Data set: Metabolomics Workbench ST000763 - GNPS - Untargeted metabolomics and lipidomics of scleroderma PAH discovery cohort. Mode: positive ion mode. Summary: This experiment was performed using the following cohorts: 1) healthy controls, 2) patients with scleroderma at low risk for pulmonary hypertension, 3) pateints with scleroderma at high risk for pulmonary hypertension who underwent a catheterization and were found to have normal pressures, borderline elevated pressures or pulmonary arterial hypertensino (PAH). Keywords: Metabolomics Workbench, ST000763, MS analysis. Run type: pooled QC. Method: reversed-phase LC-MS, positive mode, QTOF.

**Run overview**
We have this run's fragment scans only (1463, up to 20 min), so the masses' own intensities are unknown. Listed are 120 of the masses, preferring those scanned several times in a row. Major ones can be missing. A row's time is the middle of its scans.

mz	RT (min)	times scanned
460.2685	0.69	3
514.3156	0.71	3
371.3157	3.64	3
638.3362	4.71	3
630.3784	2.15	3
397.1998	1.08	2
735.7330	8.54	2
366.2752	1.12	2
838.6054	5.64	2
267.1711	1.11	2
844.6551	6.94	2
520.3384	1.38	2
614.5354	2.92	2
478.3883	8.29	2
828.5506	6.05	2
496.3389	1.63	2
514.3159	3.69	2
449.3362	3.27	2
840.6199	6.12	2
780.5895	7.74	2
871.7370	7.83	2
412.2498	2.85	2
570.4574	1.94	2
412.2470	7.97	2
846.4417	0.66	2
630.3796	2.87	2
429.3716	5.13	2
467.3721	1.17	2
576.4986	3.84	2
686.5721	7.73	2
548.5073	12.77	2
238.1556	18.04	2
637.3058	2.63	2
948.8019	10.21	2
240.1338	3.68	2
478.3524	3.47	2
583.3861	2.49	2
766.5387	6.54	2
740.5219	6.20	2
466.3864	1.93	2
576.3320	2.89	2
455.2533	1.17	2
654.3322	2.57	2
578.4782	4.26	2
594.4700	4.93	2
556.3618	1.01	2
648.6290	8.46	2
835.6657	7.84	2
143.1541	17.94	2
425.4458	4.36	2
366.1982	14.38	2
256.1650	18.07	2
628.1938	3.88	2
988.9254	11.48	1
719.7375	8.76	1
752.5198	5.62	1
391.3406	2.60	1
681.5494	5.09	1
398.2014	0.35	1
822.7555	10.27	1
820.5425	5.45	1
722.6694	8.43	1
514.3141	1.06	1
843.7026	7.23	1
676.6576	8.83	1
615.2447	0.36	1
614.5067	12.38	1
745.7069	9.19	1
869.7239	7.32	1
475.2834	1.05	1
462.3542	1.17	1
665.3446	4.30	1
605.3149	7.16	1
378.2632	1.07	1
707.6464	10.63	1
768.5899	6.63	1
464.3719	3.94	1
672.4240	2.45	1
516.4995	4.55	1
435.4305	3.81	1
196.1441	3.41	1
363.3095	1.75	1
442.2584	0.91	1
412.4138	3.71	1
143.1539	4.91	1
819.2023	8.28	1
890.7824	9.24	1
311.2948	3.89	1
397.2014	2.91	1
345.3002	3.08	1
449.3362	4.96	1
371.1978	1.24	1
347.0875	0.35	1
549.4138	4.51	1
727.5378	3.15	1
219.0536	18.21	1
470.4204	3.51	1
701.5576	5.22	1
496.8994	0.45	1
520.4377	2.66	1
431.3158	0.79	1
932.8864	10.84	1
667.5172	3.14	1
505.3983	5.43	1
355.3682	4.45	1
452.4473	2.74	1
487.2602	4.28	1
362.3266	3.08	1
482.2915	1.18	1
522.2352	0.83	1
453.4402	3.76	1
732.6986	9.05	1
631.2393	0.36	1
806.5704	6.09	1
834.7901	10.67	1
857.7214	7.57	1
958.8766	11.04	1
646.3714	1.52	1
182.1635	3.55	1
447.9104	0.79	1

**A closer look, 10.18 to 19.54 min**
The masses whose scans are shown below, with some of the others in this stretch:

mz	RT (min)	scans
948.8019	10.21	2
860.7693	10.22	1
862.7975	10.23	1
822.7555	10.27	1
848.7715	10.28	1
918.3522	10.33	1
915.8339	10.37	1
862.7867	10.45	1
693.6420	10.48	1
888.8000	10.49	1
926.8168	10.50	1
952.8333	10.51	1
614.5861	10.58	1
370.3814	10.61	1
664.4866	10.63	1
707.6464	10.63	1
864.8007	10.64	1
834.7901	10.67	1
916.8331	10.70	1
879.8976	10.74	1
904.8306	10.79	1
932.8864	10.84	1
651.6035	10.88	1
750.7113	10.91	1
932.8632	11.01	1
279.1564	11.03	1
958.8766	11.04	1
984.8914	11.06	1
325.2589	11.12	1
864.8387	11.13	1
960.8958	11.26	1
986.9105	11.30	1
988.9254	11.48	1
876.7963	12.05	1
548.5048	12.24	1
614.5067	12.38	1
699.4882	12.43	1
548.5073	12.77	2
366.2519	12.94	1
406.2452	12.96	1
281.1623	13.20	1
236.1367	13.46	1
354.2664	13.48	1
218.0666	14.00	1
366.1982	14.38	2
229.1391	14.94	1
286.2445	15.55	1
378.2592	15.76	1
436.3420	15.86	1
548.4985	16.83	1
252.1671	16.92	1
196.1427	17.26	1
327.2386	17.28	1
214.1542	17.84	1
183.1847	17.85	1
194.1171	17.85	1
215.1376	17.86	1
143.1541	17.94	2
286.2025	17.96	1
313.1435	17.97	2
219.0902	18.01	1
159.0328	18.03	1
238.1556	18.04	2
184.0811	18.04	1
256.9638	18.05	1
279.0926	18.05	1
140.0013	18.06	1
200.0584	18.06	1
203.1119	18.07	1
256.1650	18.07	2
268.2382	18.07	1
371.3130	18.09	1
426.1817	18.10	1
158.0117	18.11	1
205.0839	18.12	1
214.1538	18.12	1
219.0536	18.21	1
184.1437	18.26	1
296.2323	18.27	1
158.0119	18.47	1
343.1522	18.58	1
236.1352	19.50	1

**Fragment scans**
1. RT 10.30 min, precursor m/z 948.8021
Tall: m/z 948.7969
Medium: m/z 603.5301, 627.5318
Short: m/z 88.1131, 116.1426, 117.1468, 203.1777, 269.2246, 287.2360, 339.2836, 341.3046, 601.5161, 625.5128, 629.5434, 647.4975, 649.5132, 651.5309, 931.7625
Ion formula C61H106NO6+; adduct and structure open.
Peak formulas, by exact mass: 948.7969 C61H106NO6+ (precursor); 651.5309 C43H71O4+; 627.5318 C41H71O4+; 601.5161 C39H69O4+; 341.3046 C21H41O3+; 287.2360 C20H31O+; 269.2246 C20H29+

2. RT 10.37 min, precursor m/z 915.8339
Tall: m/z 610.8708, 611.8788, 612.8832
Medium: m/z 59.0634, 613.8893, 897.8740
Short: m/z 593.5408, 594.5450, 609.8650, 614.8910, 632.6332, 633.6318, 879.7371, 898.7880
Best ion formula, uncertain: C59H111O6+. This ion alone may not settle the call.

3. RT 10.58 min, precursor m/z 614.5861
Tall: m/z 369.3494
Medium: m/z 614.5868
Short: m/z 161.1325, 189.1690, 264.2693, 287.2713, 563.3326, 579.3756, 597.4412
cholesteryl ester; CE 14:0; C41H72O2; [M+NH4]+.
Peak formulas, by exact mass: 614.5868 C41H76NO2+ (precursor); 369.3494 C27H45+

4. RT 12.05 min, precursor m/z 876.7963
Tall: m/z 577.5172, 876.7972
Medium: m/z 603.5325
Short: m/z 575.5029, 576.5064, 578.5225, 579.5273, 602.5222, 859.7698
Level 3: TG 52:2 | C55H102O6 | [M+NH4]+.
Peak formulas, by exact mass: 876.7972 C55H106NO6+ (precursor); 859.7698 C55H103O6+; 603.5325 C39H71O4+; 577.5172 C37H69O4+; 575.5029 C37H67O4+

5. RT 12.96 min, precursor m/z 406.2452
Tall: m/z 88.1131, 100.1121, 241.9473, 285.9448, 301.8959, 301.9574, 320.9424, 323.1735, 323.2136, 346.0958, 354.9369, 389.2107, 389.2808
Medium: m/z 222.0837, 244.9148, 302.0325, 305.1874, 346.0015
Fragments with one fitting formula: 100.1121 C6H14N+, 88.1131 C5H14N+.

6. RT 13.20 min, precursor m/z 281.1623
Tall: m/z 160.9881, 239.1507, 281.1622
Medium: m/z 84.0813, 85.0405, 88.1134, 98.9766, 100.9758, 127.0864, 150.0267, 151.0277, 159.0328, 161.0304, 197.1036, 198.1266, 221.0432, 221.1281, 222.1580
Fragments with one fitting formula: 85.0405 C3H5N2O+, 84.0813 C5H10N+.

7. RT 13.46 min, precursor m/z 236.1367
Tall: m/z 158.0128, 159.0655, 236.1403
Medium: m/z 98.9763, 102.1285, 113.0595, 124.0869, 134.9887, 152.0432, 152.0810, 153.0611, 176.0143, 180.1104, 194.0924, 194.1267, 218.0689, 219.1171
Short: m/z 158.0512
Best ion formula, uncertain: C10H19N3NaO2+. This ion alone may not settle the call.

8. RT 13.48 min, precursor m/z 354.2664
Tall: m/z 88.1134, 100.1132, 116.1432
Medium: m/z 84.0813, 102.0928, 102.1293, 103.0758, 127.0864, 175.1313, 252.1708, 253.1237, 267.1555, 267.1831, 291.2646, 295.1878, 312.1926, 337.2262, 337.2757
Fragments with one fitting formula: 116.1432 C7H18N+, 103.0758 C5H11O2+, 100.1132 C6H14N+, 84.0813 C5H10N+.

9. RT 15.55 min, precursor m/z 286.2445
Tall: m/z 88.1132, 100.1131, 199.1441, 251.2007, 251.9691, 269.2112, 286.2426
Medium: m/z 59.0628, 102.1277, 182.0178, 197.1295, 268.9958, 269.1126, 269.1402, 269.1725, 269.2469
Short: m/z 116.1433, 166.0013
Fragments with one fitting formula: 116.1433 C7H18N+.

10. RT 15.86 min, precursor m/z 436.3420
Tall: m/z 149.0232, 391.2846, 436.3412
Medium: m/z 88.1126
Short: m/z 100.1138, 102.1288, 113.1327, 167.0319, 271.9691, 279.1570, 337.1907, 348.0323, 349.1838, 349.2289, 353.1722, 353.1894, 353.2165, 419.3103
Ion formula C26H46NO4+; adduct and structure open. Class: Benzene and substituted derivatives.
Structure candidates for C26H42O4 [M+NH4]+, most likely first: Dinonyl phthalate, CCCCCCCCCOC(=O)c1ccccc1C(=O)OCCCCCCCCC (15%); Octyl decyl phthalate, CCCCCCCCCCOC(=O)c1ccccc1C(=O)OCCCCCCCC (7%); 2-octadecoxycarbonylbenzoic acid, CCCCCCCCCCCCCCCCCCOC(=O)c1ccccc1C(=O)O (4%); none of these (74%)
Peak formulas, by exact mass: 436.3412 C26H46NO4+ (precursor); 391.2846 C24H39O4+; 149.0232 C8H5O3+; 113.1327 C8H17+; 102.1288 C6H16N+; 88.1126 C5H14N+

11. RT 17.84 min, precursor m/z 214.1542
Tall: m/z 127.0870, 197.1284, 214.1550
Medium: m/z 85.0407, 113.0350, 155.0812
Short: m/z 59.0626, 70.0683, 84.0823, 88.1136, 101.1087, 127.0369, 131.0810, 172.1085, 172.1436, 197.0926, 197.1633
Best ion formula, uncertain: C10H20N3O2+.
Peak formulas, by exact mass: 214.1550 C10H20N3O2+ (precursor); 197.1284 C10H17N2O2+; 172.1436 C8H18N3O+; 172.1085 C7H14N3O2+; 155.0812 C7H11N2O2+; 131.0810 C5H11N2O2+; 127.0870 C6H11N2O+; 113.0350 C4H5N2O2+; 85.0407 C3H5N2O+

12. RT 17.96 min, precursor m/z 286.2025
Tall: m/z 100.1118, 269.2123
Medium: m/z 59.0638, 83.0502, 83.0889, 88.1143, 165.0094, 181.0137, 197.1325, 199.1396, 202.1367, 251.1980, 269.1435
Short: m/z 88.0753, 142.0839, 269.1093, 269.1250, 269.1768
Fragments with one fitting formula: 100.1118 C6H14N+, 88.0753 C4H10NO+, 83.0502 C5H7O+.

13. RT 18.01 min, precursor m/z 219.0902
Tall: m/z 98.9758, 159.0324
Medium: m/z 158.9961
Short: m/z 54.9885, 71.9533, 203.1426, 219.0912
Likely metal adduct ion.

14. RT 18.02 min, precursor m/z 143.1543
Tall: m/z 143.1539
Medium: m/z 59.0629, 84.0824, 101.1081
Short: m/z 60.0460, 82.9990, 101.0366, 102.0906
C8H19N2+; most likely C8H18N2 as [M+H]+. No structure assigned.

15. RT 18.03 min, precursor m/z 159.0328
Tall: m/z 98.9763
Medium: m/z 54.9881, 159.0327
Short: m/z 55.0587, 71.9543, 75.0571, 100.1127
Likely inorganic or metal-containing ion.

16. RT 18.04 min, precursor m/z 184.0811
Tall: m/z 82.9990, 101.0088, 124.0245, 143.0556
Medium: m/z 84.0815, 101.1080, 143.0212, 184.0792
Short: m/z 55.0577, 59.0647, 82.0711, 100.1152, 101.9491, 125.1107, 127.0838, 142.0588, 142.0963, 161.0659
Fragments with one fitting formula: 84.0815 C5H10N+.

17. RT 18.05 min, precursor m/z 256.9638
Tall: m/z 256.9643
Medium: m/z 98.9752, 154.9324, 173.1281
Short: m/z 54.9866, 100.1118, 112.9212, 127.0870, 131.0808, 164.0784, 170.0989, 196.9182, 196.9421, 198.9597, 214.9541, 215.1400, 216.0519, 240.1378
Likely inorganic or metal-containing ion.

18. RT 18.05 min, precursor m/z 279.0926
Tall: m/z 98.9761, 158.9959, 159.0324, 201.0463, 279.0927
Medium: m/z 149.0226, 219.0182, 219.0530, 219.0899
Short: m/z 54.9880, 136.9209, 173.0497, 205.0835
Ion formula C18H16OP+; adduct and structure open. Some main peaks are unassigned, so the spectrum may be mixed.

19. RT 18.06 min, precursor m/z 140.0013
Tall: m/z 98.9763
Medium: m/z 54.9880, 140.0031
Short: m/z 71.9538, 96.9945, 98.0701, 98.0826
Likely inorganic or metal-containing ion.

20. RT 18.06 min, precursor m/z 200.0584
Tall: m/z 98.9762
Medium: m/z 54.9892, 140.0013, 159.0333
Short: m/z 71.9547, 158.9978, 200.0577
Probably not a sample metabolite as such: calcium adduct ion, CaC7H14NO3+.

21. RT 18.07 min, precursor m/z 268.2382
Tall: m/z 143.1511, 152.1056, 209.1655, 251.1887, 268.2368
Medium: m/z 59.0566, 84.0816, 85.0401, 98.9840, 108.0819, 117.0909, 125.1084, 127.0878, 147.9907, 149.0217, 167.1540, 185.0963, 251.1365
Best ion formula, uncertain: C15H30N3O+. This ion alone may not settle the call.

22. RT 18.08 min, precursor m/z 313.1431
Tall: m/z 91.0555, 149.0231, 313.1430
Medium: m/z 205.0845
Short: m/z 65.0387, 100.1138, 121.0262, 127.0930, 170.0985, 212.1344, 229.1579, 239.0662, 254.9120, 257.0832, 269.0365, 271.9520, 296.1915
Tentatively Benzyl butyl phthalate, CCCCOC(=O)c1ccccc1C(=O)OCc1ccccc1 or a related isomer (C19H20O4, [M+H]+). Class: Benzene and substituted derivatives. This scan alone may not settle the call.
Peak formulas, by exact mass: 313.1430 C19H21O4+ (precursor); 205.0845 C12H13O3+; 149.0231 C8H5O3+; 65.0387 C5H5+

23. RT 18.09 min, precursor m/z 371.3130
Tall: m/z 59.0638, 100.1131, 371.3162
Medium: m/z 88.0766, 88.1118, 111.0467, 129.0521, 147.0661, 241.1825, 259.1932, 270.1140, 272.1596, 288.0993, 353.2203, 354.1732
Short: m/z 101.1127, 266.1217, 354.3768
Best ion formula, uncertain: C22H43O4+. This scan alone may not settle the call.

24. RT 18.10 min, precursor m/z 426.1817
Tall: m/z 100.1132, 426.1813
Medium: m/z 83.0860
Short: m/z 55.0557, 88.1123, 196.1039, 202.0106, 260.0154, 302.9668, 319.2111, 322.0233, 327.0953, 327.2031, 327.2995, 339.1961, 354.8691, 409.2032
Fragments with one fitting formula: 100.1132 C6H14N+, 83.0860 C6H11+.

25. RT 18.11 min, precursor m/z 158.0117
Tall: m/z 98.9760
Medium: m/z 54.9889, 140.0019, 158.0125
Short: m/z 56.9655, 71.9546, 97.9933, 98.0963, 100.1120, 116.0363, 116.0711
Likely inorganic or metal-containing ion.

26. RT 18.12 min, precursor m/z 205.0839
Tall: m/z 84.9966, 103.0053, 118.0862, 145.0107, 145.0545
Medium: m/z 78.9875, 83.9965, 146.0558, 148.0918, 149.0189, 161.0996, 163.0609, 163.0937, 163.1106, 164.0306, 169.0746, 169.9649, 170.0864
Not annotated.

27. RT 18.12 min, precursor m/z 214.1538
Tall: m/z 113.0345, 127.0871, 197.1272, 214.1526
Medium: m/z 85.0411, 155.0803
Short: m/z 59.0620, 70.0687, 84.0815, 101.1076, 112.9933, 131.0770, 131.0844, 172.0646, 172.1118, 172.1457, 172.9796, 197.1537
Neutral losses: NH3 to 197.1272, C3H9N to 155.0803. Candidate ion formulas, none certain: C10H20N3O2+ 0.91. If right, neutral C10H19N3O2, [M+H]+. If C10H20N3O2+: fragment formulas: 197.1272 C10H17N2O2+, 127.0871 C6H11N2O+, 113.0345 C4H5N2O2+, 101.1076 C5H13N2+.

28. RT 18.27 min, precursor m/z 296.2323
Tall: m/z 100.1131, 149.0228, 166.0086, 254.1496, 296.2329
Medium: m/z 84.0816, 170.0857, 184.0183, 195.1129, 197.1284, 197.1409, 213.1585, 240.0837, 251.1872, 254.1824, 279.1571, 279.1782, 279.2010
Fragments with one fitting formula: 100.1131 C6H14N+, 84.0816 C5H10N+.

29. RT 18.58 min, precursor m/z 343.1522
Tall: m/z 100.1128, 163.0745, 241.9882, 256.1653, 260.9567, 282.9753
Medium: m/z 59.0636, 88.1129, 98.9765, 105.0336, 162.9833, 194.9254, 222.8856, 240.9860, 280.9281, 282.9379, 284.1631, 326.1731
Fragments with one fitting formula: 100.1128 C6H14N+, 88.1129 C5H14N+.

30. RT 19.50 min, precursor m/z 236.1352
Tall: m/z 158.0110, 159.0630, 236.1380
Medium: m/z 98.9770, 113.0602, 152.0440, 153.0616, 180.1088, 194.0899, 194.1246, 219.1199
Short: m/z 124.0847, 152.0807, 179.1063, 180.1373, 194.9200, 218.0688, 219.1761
Neutral losses: C2H2O to 194.1246.

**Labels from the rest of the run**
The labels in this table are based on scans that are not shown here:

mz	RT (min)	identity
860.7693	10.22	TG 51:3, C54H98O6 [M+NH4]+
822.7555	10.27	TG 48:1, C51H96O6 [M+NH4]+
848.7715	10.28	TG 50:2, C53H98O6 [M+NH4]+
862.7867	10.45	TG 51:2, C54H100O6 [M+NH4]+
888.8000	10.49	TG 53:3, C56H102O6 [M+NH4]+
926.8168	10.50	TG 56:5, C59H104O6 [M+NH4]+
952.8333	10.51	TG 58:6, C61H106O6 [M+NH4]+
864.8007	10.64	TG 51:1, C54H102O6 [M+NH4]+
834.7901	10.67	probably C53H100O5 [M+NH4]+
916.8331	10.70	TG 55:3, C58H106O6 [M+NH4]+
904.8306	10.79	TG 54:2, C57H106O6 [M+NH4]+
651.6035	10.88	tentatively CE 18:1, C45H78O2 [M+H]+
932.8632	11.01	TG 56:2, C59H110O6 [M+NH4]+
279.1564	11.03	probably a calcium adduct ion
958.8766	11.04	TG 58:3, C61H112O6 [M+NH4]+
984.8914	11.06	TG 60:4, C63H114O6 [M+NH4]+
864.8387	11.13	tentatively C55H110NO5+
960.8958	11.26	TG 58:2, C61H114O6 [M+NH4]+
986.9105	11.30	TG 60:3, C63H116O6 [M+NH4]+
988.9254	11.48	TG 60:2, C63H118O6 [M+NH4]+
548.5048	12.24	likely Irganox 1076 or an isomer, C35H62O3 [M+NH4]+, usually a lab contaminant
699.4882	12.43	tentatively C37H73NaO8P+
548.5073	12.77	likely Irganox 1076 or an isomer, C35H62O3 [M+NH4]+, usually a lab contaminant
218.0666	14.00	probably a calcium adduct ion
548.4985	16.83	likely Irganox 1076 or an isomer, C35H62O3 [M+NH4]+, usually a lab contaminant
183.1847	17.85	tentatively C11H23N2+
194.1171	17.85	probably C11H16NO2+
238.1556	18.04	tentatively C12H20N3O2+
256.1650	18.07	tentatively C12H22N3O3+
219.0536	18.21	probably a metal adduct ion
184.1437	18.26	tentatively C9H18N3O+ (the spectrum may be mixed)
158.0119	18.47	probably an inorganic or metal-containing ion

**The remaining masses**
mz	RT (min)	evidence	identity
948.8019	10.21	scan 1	C61H106NO6+
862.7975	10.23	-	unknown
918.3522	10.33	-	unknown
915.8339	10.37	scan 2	tentatively C59H111O6+
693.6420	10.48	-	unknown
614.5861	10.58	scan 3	CE 14:0, C41H72O2 [M+NH4]+
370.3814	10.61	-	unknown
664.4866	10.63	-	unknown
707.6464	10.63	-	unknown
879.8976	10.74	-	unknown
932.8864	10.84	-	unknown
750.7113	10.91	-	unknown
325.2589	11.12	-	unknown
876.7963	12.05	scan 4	TG 52:2, C55H102O6 [M+NH4]+
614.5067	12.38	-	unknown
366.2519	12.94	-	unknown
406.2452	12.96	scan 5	unknown
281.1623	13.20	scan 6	unknown
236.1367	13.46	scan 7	tentatively C10H19N3NaO2+
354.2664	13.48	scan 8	unknown
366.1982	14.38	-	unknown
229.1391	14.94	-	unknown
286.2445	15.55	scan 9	unknown
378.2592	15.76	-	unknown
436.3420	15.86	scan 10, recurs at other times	C26H46NO4+ (perhaps background, or a peak's tail)
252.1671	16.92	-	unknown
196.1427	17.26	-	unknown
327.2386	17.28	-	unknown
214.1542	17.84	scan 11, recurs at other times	tentatively C10H20N3O2+ (perhaps background, or a peak's tail)
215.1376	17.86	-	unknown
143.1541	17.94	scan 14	probably C8H18N2 [M+H]+
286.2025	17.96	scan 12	unknown
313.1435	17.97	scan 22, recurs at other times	tentatively Benzyl butyl phthalate or an isomer, C19H20O4 [M+H]+, usually a lab contaminant (perhaps background, or a peak's tail)
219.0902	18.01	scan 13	probably a metal adduct ion
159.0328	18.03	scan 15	probably an inorganic or metal-containing ion
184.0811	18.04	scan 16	unknown
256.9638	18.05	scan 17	probably an inorganic or metal-containing ion
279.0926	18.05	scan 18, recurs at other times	probably C18H16OP+ (the spectrum may be mixed) (perhaps background, or a peak's tail)
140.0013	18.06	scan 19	probably an inorganic or metal-containing ion
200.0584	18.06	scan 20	probably a calcium adduct ion
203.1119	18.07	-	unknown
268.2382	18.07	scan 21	tentatively C15H30N3O+
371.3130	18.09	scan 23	tentatively C22H43O4+
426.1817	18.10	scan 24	unknown
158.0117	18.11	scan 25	probably an inorganic or metal-containing ion
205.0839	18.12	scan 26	unknown
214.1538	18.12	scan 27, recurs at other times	unknown (perhaps background, or a peak's tail)
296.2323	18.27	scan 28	unknown
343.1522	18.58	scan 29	unknown
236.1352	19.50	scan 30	unknown